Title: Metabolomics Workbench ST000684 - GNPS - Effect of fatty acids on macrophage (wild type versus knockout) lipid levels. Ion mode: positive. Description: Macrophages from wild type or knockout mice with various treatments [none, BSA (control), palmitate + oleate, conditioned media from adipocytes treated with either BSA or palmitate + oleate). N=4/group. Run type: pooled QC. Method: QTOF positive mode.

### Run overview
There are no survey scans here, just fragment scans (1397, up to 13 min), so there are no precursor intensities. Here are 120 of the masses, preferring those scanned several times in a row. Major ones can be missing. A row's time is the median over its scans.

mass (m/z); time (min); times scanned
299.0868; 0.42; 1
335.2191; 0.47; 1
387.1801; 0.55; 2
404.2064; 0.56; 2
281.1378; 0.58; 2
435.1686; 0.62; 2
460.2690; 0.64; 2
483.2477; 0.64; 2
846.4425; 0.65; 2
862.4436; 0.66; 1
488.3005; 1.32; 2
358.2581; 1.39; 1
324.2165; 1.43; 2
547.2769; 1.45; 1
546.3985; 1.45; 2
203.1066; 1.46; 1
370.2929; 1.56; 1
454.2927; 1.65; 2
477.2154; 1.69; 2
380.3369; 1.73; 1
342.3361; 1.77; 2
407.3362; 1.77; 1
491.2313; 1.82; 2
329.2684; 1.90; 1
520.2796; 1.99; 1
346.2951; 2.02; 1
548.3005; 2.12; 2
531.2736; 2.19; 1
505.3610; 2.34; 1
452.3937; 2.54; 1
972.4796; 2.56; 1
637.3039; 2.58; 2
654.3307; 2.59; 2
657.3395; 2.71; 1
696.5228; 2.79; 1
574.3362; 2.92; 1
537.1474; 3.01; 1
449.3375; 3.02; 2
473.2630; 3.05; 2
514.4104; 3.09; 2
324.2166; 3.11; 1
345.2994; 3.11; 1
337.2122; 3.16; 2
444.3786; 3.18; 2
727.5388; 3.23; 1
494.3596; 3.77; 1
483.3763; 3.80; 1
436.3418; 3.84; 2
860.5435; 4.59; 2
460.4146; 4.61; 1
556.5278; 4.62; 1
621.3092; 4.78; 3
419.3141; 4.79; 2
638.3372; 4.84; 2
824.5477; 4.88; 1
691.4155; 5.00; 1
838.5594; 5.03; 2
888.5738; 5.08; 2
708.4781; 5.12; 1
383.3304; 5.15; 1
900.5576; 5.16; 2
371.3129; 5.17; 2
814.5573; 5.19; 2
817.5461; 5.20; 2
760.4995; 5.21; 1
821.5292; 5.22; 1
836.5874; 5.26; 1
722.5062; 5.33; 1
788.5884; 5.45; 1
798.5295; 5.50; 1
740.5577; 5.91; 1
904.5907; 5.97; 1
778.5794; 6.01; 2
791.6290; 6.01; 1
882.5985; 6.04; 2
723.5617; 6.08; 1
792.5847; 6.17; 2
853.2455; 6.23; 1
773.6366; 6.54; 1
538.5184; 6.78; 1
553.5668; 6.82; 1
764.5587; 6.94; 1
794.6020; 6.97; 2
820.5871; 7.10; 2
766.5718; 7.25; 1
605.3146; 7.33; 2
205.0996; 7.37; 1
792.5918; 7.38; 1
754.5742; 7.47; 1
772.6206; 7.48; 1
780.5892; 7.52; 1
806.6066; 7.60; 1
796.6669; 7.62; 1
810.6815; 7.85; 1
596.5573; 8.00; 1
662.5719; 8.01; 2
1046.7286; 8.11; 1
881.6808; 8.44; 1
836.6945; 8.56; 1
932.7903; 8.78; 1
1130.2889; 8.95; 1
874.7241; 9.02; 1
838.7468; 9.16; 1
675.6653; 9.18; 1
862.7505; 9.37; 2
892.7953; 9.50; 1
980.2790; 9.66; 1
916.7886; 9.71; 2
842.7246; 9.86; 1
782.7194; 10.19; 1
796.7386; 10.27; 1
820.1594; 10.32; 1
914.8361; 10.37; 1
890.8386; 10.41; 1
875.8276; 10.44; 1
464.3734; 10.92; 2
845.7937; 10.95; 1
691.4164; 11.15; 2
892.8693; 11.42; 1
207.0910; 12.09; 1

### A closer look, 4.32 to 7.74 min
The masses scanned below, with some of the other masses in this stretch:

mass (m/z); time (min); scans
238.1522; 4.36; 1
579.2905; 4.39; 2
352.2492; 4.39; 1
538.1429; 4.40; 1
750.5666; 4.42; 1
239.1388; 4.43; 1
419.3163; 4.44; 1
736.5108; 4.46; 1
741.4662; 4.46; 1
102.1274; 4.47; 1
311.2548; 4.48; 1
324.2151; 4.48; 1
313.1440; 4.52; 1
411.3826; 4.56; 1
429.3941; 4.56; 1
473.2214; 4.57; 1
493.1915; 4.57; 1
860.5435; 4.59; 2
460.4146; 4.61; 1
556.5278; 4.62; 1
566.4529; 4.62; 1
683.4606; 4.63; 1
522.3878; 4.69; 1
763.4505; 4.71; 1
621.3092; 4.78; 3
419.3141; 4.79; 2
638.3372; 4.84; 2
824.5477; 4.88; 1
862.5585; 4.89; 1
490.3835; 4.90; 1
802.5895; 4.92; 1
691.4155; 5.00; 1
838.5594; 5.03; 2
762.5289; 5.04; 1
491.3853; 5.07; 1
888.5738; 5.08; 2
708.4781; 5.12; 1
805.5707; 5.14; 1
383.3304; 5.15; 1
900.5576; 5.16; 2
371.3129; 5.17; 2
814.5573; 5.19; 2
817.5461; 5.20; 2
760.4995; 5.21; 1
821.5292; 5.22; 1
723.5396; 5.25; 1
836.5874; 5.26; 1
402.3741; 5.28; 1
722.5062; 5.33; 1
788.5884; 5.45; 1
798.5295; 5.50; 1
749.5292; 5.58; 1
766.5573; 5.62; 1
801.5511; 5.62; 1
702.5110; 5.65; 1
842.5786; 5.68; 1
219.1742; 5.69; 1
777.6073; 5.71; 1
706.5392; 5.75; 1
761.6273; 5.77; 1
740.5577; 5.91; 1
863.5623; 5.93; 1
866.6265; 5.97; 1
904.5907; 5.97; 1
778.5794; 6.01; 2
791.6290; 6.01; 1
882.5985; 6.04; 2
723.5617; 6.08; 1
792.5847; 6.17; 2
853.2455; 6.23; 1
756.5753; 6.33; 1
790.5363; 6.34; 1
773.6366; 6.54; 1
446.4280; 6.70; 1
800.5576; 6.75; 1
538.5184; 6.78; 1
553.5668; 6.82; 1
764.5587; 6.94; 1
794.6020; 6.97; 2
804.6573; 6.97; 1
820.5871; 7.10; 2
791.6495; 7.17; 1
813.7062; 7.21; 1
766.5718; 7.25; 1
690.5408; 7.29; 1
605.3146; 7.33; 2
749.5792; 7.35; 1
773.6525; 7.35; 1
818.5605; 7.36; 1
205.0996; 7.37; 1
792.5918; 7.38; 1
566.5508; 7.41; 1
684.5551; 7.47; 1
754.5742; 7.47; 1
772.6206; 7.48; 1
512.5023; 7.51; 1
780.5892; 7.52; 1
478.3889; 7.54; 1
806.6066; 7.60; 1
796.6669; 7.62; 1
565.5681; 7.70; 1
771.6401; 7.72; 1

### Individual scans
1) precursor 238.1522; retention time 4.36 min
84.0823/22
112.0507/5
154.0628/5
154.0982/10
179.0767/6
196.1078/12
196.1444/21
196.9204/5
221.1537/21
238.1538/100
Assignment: No confident formula. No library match.

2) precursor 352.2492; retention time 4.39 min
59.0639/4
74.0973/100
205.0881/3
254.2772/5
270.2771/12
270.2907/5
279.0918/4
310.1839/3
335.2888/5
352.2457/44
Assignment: Tentative composition C20H34NO4+. This scan alone may not settle the call. (p = 0.89).
Assigned peaks:
  74.0973 = C4H12N+
  352.2457 = precursor

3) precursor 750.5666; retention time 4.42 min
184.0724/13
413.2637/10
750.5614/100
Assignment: Tentative composition C40H81NO9P+. (p = 0.51). Class: Glycerophospholipids.
Assigned peaks:
  184.0724 = C5H15NO4P+
  413.2637 = C19H42O7P+
  750.5614 = precursor

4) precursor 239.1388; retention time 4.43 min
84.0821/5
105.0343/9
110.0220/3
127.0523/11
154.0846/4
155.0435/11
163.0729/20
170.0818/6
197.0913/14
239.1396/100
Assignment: Neutral losses: C3H6 to 197.0913. No confident formula. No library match.

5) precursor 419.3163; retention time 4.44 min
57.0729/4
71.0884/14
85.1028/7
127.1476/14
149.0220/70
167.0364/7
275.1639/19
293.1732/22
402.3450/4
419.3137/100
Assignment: Likely formula C26H42O4 ([M+H]+, ion C26H43O4+). This scan alone may not settle the call. (p = 0.79).
Assigned peaks:
  127.1476 = C9H19+
  149.0220 = C8H5O3+
  275.1639 = C17H23O3+
  293.1732 = C17H25O4+
  419.3137 = precursor

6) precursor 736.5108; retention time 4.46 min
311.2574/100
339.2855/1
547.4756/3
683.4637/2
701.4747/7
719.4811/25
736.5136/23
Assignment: Likely formula C38H71O10P ([M+NH4]+, ion C38H75NO10P+). (p = 0.94). Class: Glycerophospholipids.
Assigned peaks:
  311.2574 = C19H35O3+
  701.4747 = C38H70O9P+ (loss of H2O + NH3)
  719.4811 = C38H72O10P+ (loss of NH3)
  736.5136 = precursor

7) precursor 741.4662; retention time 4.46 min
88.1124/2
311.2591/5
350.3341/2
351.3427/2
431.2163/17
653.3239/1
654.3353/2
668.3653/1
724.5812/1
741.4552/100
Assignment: Comes out with scan 6, and together they fit one molecule, C38H71O10P, as [M+NH4]+ there and [M+Na]+ here. So this ion is probably C38H71NaO10P+.
Assigned peaks:
  311.2591 = C19H35O3+

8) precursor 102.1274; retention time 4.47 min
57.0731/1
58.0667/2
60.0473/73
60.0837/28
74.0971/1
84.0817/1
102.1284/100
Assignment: Tentative composition C6H16N+.

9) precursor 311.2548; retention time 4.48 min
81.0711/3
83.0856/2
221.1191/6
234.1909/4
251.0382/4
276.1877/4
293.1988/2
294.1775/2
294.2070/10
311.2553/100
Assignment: Fragments with one fitting formula: 83.0856 C6H11+. No confident formula. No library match.

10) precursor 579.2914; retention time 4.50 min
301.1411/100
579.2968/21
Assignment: Tentative composition C32H44NaO8+. This scan alone may not settle the call. (p = 0.88)

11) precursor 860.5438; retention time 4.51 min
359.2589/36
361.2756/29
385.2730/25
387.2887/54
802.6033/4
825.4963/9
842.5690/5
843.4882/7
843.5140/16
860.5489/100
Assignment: Neutral losses: NH3 to 843.5140. No confident formula. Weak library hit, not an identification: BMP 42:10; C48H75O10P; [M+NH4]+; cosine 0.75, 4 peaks.

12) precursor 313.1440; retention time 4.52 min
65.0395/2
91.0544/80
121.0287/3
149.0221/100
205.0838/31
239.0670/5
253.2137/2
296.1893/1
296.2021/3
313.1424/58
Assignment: [M+H]+ of C19H20O4; probably Benzyl butyl phthalate, CCCCOC(=O)c1ccccc1C(=O)OCc1ccccc1 or a near isomer. (p = 0.81). Class: Benzene and substituted derivatives.
Candidates for C19H20O4 [M+H]+, with the chance of each:
  Benzyl butyl phthalate, CCCCOC(=O)c1ccccc1C(=O)OCc1ccccc1: 45%
  something else: 55%
Assigned peaks:
  91.0544 = C7H7+
  149.0221 = C8H5O3+
  313.1424 = precursor

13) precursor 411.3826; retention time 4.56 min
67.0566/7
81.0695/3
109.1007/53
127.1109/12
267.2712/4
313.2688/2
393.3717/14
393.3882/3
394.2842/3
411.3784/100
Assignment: Neutral losses: H2O to 393.3717. Candidate ion formulas, none certain: C26H51O3+, score 0.93. The first would be C26H50O3 as [M+H]+. Under C26H51O3+: peaks explained: 393.3717 C26H49O2+, 127.1109 C8H15O+, 109.1007 C8H13+, 81.0695 C6H9+. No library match.

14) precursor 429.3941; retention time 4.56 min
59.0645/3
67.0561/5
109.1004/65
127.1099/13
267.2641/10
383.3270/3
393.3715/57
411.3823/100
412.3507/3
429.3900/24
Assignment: Likely formula C26H52O4 ([M+H]+, ion C26H53O4+). (p = 1.00).
Assigned peaks:
  109.1004 = C8H13+
  393.3715 = C26H49O2+ (loss of 2 H2O)
  411.3823 = C26H51O3+ (loss of H2O)
  429.3900 = precursor

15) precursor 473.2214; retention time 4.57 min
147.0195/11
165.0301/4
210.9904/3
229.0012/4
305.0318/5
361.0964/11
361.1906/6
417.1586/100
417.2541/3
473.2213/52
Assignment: Neutral losses: C4H8 to 417.1586. Candidate ion formulas, none certain: C24H33N4O4S+, score 0.09. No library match.

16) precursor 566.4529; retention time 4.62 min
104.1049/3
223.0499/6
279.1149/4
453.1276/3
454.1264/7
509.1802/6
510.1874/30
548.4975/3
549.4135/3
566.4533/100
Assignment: Tentative composition C30H65NO6P+.

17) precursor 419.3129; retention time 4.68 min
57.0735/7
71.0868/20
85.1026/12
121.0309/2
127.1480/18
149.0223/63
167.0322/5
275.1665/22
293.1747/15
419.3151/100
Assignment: Tentative composition C26H43O4+. The call may need more than this one scan. (p = 0.60).
Assigned peaks:
  127.1480 = C9H19+
  149.0223 = C8H5O3+
  293.1747 = C17H25O4+
  419.3151 = precursor

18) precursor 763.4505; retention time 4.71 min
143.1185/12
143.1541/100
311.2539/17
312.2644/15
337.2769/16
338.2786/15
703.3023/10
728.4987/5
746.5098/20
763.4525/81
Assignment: Fragments with one fitting formula: 143.1541 C8H19N2+, 143.1185 C7H15N2O+. No confident formula. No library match.

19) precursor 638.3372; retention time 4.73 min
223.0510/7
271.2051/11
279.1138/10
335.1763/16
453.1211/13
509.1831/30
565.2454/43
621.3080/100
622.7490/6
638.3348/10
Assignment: Tentative composition C33H54NO7P2+. (p = 0.59).
Candidates for C33H50O7P2 [M+NH4]+, with the chance of each:
  CC(C)(C)c1ccc(OP2OCC3(CO2)COP(=O)(Oc2ccc(C(C)(C)C)cc2C(C)(C)C)OC3)c(C(C)(C)C)c1: 39%
  something else: 61%
Assigned peaks:
  223.0510 = C11H12O3P+
  271.2051 = C19H27O+
  279.1138 = C15H20O3P+
  453.1211 = C21H27O7P2+
  509.1831 = C25H35O7P2+
  565.2454 = C29H43O7P2+ (loss of C4H11N)
  621.3080 = C33H51O7P2+ (loss of NH3)
  638.3348 = precursor

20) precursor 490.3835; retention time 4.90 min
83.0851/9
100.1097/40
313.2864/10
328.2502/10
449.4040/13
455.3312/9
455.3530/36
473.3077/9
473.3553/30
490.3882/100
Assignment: Neutral losses: NH3 to 473.3553. Fragments with one fitting formula: 83.0851 C6H11+. No confident formula. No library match.

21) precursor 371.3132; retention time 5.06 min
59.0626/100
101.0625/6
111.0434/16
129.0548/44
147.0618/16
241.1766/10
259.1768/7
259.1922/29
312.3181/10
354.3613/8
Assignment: Tentative composition C22H43O4+. This scan alone may not settle the call.

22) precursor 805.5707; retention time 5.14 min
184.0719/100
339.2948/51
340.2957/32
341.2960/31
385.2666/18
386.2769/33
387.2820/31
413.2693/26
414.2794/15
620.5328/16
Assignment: A weak lead: PS 36:2, C42H78NO10P, [M+NH4]+. (p = 0.58).
Assigned peaks:
  184.0719 = C5H15NO4P+
  414.2794 = C29H36NO+

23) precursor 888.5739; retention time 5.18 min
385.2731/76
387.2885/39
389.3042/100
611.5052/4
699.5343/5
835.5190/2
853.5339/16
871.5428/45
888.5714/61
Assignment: Tentative composition C50H83NO10P+.
Assigned peaks:
  385.2731 = C25H37O3+
  387.2885 = C25H39O3+
  389.3042 = C25H41O3+
  853.5339 = C50H78O9P+ (loss of H2O + NH3)
  871.5428 = C50H80O10P+ (loss of NH3)
  888.5714 = precursor

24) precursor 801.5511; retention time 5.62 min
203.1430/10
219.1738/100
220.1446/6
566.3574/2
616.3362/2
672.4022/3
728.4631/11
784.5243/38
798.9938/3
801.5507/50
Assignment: Tentatively Irganox 3114, CC(C)(C)c1cc(Cn2c(=O)n(Cc3cc(C(C)(C)C)c(O)c(C(C)(C)C)c3)c(=O)n(Cc3cc(C(C)(C)C)c(O)c(C(C)(C)C)c3)c2=O)cc(C(C)(C)C)c1O (C48H69N3O6, [M+NH4]+). (p = 0.66).
Candidates for C48H69N3O6 [M+NH4]+, with the chance of each:
  Irganox 3114, CC(C)(C)c1cc(Cn2c(=O)n(Cc3cc(C(C)(C)C)c(O)c(C(C)(C)C)c3)c(=O)n(Cc3cc(C(C)(C)C)c(O)c(C(C)(C)C)c3)c2=O)cc(C(C)(C)C)c1O: 66%
  something else: 34%
Assigned peaks:
  203.1430 = C14H19O+
  219.1738 = C15H23O+
  220.1446 = C12H18N3O+
  728.4631 = C44H62N3O6+ (loss of C4H11N)
  784.5243 = C48H70N3O6+ (loss of NH3)
  801.5507 = precursor

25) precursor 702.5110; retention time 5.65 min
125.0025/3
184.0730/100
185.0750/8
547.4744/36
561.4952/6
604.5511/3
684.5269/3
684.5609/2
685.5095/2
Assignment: Tentative composition C38H73NO8P+. (p = 0.80).
Assigned peaks:
  184.0730 = C5H15NO4P+
  547.4744 = C35H63O4+

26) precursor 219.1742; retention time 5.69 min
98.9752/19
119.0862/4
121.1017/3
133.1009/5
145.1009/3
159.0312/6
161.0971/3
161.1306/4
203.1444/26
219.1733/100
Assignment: Fragments with one fitting formula: 145.1009 C11H13+, 133.1009 C10H13+, 121.1017 C9H13+, 119.0862 C9H11+. No confident formula. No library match.

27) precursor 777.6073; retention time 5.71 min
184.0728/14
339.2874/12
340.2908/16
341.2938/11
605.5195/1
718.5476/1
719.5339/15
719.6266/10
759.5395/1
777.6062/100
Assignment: Tentative composition C42H86N2O8P+. (p = 0.66).
Assigned peaks:
  184.0728 = C5H15NO4P+
  339.2874 = C21H39O3+
  719.5339 = C38H76N2O8P+ (loss of C4H10)
  777.6062 = precursor

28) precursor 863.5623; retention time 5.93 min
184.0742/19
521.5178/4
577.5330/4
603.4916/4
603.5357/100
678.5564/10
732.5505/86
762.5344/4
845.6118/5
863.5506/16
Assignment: A weak lead: PI 36:2, C45H83O13P, [M+H]+. Another ion of the same compound would help confirm this. (p = 0.57).
Assigned peaks:
  577.5330 = C34H74O4P+
  603.4916 = C38H68O3P+
  603.5357 = C39H71O4+
  732.5505 = C44H76O8+•

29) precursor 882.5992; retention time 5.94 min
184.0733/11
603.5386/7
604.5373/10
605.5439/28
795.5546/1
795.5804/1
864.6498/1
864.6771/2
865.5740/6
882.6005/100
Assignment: Tentative composition C52H85NO8P+. This scan alone may not settle the call. (p = 0.69).
Assigned peaks:
  184.0733 = C5H15NO4P+
  604.5373 = C35H75NO4P+
  865.5740 = C52H82O8P+ (loss of NH3)
  882.6005 = precursor

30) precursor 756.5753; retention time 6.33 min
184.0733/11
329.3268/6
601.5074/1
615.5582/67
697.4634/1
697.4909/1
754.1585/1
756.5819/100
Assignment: Neutral losses: C2H8NO4P to 615.5582. Candidate ion formulas, none certain: C39H83NO10P+, score 0.19; C46H78NO7+, score 0.10. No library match.

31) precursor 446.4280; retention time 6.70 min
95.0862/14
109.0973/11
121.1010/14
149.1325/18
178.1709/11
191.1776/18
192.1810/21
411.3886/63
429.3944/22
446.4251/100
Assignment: Neutral losses: H2O + NH3 to 411.3886. Fragments with one fitting formula: 149.1325 C11H17+, 121.1010 C9H13+, 95.0862 C7H11+. No confident formula. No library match.

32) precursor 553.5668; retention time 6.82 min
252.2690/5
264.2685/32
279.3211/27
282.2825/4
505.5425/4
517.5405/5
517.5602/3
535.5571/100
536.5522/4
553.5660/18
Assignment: Neutral losses: H2O to 535.5571. Candidate ion formulas, none certain: C35H73N2O2+, score 0.82. The first would be C35H72N2O2 as [M+H]+. Under C35H73N2O2+: assigned ions: 535.5571 C35H71N2O+, 505.5425 C34H69N2+, 264.2685 C18H34N+, 252.2690 C17H34N+. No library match.

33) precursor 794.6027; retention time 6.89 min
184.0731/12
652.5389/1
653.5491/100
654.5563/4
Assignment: Likely the lipid PC O-38:5 (C46H84NO7P, [M+H]+). This scan alone may not settle the call. (p = 0.71).
Assigned peaks:
  184.0731 = C5H15NO4P+

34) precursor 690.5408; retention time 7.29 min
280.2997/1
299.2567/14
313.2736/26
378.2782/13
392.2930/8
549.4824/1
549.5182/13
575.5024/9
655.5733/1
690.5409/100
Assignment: Likely formula C38H76NO7P ([M+H]+, ion C38H77NO7P+). (p = 0.89). Class: Glycerophospholipids.
Assigned peaks:
  280.2997 = C19H38N+
  299.2567 = C18H35O3+
  313.2736 = C19H37O3+
  392.2930 = C20H43NO4P+
  575.5024 = C37H67O4+
  690.5409 = precursor

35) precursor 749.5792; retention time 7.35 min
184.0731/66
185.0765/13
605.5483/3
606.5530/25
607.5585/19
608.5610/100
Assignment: Neutral losses: C2H8NO4P to 608.5610. Candidate ion formulas, none certain: C40H82N2O8P+, score 0.46. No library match.

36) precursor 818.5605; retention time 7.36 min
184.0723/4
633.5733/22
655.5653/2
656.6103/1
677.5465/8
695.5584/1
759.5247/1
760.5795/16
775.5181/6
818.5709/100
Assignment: Tentative composition C45H82NNaO8P+. (p = 0.79). Class: Glycerophospholipids. This scan alone may not settle the call.
Assigned peaks:
  759.5247 = C43H77NaO7P+ (loss of C2H5NO)
  775.5181 = C43H77NaO8P+ (loss of C2H5N)
  818.5709 = precursor

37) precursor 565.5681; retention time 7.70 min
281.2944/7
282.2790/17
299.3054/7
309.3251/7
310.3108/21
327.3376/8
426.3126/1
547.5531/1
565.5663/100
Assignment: [M+H]+ of C36H72N2O2; probably N-[2-(hexadecanoylamino)ethyl]octadecanamide, CCCCCCCCCCCCCCCCCC(=O)NCCNC(=O)CCCCCCCCCCCCCCC or a near isomer. (p = 0.73).
Assigned peaks:
  281.2944 = C18H37N2+
  282.2790 = C18H36NO+
  299.3054 = C18H39N2O+
  309.3251 = C20H41N2+
  310.3108 = C20H40NO+
  327.3376 = C20H43N2O+
  547.5531 = C36H71N2O+ (loss of H2O)
  565.5663 = precursor

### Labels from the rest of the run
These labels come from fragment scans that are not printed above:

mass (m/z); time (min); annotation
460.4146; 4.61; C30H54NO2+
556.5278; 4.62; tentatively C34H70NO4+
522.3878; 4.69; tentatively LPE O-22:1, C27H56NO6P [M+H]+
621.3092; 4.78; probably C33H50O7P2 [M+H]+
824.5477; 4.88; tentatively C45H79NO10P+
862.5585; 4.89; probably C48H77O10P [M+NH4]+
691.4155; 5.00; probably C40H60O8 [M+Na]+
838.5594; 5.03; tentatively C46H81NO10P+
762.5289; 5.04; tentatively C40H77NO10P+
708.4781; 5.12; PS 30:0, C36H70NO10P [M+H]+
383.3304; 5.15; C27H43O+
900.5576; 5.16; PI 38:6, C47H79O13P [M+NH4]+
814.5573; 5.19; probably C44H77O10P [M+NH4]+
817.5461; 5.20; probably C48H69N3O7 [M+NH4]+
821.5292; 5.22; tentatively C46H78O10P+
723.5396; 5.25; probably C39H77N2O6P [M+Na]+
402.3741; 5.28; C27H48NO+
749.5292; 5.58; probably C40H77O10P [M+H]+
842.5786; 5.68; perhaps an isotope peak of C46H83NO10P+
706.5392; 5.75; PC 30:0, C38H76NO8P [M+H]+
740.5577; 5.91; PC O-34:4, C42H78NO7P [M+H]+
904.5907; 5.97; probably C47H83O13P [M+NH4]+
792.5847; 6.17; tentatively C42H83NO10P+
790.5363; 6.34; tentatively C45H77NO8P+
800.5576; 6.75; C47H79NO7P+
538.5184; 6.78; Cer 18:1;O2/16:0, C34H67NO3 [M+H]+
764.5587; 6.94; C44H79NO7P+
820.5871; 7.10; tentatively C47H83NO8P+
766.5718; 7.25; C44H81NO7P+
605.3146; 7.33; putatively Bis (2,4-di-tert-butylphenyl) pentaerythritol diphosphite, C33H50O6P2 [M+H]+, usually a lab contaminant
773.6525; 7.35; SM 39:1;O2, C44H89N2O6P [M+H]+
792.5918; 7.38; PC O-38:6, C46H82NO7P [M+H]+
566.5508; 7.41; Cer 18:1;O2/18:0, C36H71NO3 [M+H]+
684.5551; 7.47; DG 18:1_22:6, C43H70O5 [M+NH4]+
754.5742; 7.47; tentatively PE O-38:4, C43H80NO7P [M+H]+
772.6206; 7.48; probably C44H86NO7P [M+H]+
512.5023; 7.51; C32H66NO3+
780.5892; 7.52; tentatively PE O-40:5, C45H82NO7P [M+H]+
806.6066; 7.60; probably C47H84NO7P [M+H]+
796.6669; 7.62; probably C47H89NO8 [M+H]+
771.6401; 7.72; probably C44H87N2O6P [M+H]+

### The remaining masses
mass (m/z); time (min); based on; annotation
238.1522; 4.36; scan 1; not assigned
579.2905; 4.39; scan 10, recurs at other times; tentatively C32H44NaO8+ (perhaps background, or a peak's tail)
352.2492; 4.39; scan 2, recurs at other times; tentatively C20H34NO4+ (perhaps background, or a peak's tail)
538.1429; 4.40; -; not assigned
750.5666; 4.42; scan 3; tentatively C40H81NO9P+
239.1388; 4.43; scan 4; not assigned
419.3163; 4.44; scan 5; probably C26H42O4 [M+H]+
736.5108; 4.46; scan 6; probably C38H71O10P [M+NH4]+
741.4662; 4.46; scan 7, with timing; probably [M+Na]+ of the molecule that gives 736.5108 (C38H71O10P)
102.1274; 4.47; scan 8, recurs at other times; tentatively C6H16N+ (perhaps background, or a peak's tail)
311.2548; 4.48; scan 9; not assigned
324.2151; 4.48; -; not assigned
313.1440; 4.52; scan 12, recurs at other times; likely Benzyl butyl phthalate or an isomer, C19H20O4 [M+H]+, usually a lab contaminant (perhaps background, or a peak's tail)
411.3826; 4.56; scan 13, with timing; probably [M+H-H2O]+ of the molecule that gives 429.3941 (C26H52O4)
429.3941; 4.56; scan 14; probably C26H52O4 [M+H]+
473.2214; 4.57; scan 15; not assigned
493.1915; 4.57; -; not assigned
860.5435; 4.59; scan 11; not assigned
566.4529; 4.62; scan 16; tentatively C30H65NO6P+
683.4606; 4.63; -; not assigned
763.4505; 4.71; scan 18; not assigned
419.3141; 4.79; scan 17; tentatively C26H43O4+
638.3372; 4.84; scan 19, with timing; probably [M+NH4]+ of the molecule that gives 621.3092 (C33H50O7P2)
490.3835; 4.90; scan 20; not assigned
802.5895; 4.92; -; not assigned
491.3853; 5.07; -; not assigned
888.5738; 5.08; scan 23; tentatively C50H83NO10P+
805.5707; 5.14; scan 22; tentatively PS 36:2, C42H78NO10P [M+NH4]+
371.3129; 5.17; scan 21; tentatively C22H43O4+
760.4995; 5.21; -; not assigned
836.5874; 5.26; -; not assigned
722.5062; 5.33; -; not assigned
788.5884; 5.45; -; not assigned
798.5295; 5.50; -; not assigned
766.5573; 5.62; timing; probably [M+NH4]+ of the molecule that gives 749.5292 (C40H77O10P)
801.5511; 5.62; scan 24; tentatively Irganox 3114, C48H69N3O6 [M+NH4]+, usually a lab contaminant
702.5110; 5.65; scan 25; tentatively C38H73NO8P+
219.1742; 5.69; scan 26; not assigned
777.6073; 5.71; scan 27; tentatively C42H86N2O8P+
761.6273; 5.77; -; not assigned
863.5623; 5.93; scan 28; tentatively PI 36:2, C45H83O13P [M+H]+
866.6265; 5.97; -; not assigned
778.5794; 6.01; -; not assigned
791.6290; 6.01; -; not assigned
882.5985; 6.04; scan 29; tentatively C52H85NO8P+
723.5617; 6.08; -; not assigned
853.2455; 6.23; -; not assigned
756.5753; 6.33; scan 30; not assigned
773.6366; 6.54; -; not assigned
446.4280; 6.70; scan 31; not assigned
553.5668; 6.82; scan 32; not assigned
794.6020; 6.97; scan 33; likely PC O-38:5, C46H84NO7P [M+H]+
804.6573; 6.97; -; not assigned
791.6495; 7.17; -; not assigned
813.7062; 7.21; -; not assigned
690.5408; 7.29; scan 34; probably C38H76NO7P [M+H]+
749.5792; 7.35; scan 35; not assigned
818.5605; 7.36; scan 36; tentatively C45H82NNaO8P+
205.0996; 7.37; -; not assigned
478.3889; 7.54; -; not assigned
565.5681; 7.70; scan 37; likely N-[2-(hexadecanoylamino)ethyl]octadecanamide or an isomer, C36H72N2O2 [M+H]+, usually a lab contaminant

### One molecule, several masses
- At 4.46 min, 2 masses probably come from one molecule, C38H71O10P: 736.5108 [M+NH4]+ and 741.4662 [M+Na]+.
- At 4.56 min, 2 masses probably come from one molecule, C26H52O4: 429.3941 [M+H]+ and 411.3826 [M+H-H2O]+.
- At 4.78 min, 2 masses probably come from one molecule, C33H50O7P2: 621.3092 [M+H]+ and 638.3372 [M+NH4]+.
- At 5.58 min, 2 masses probably come from one molecule, C40H77O10P: 749.5292 [M+H]+ and 766.5573 [M+NH4]+.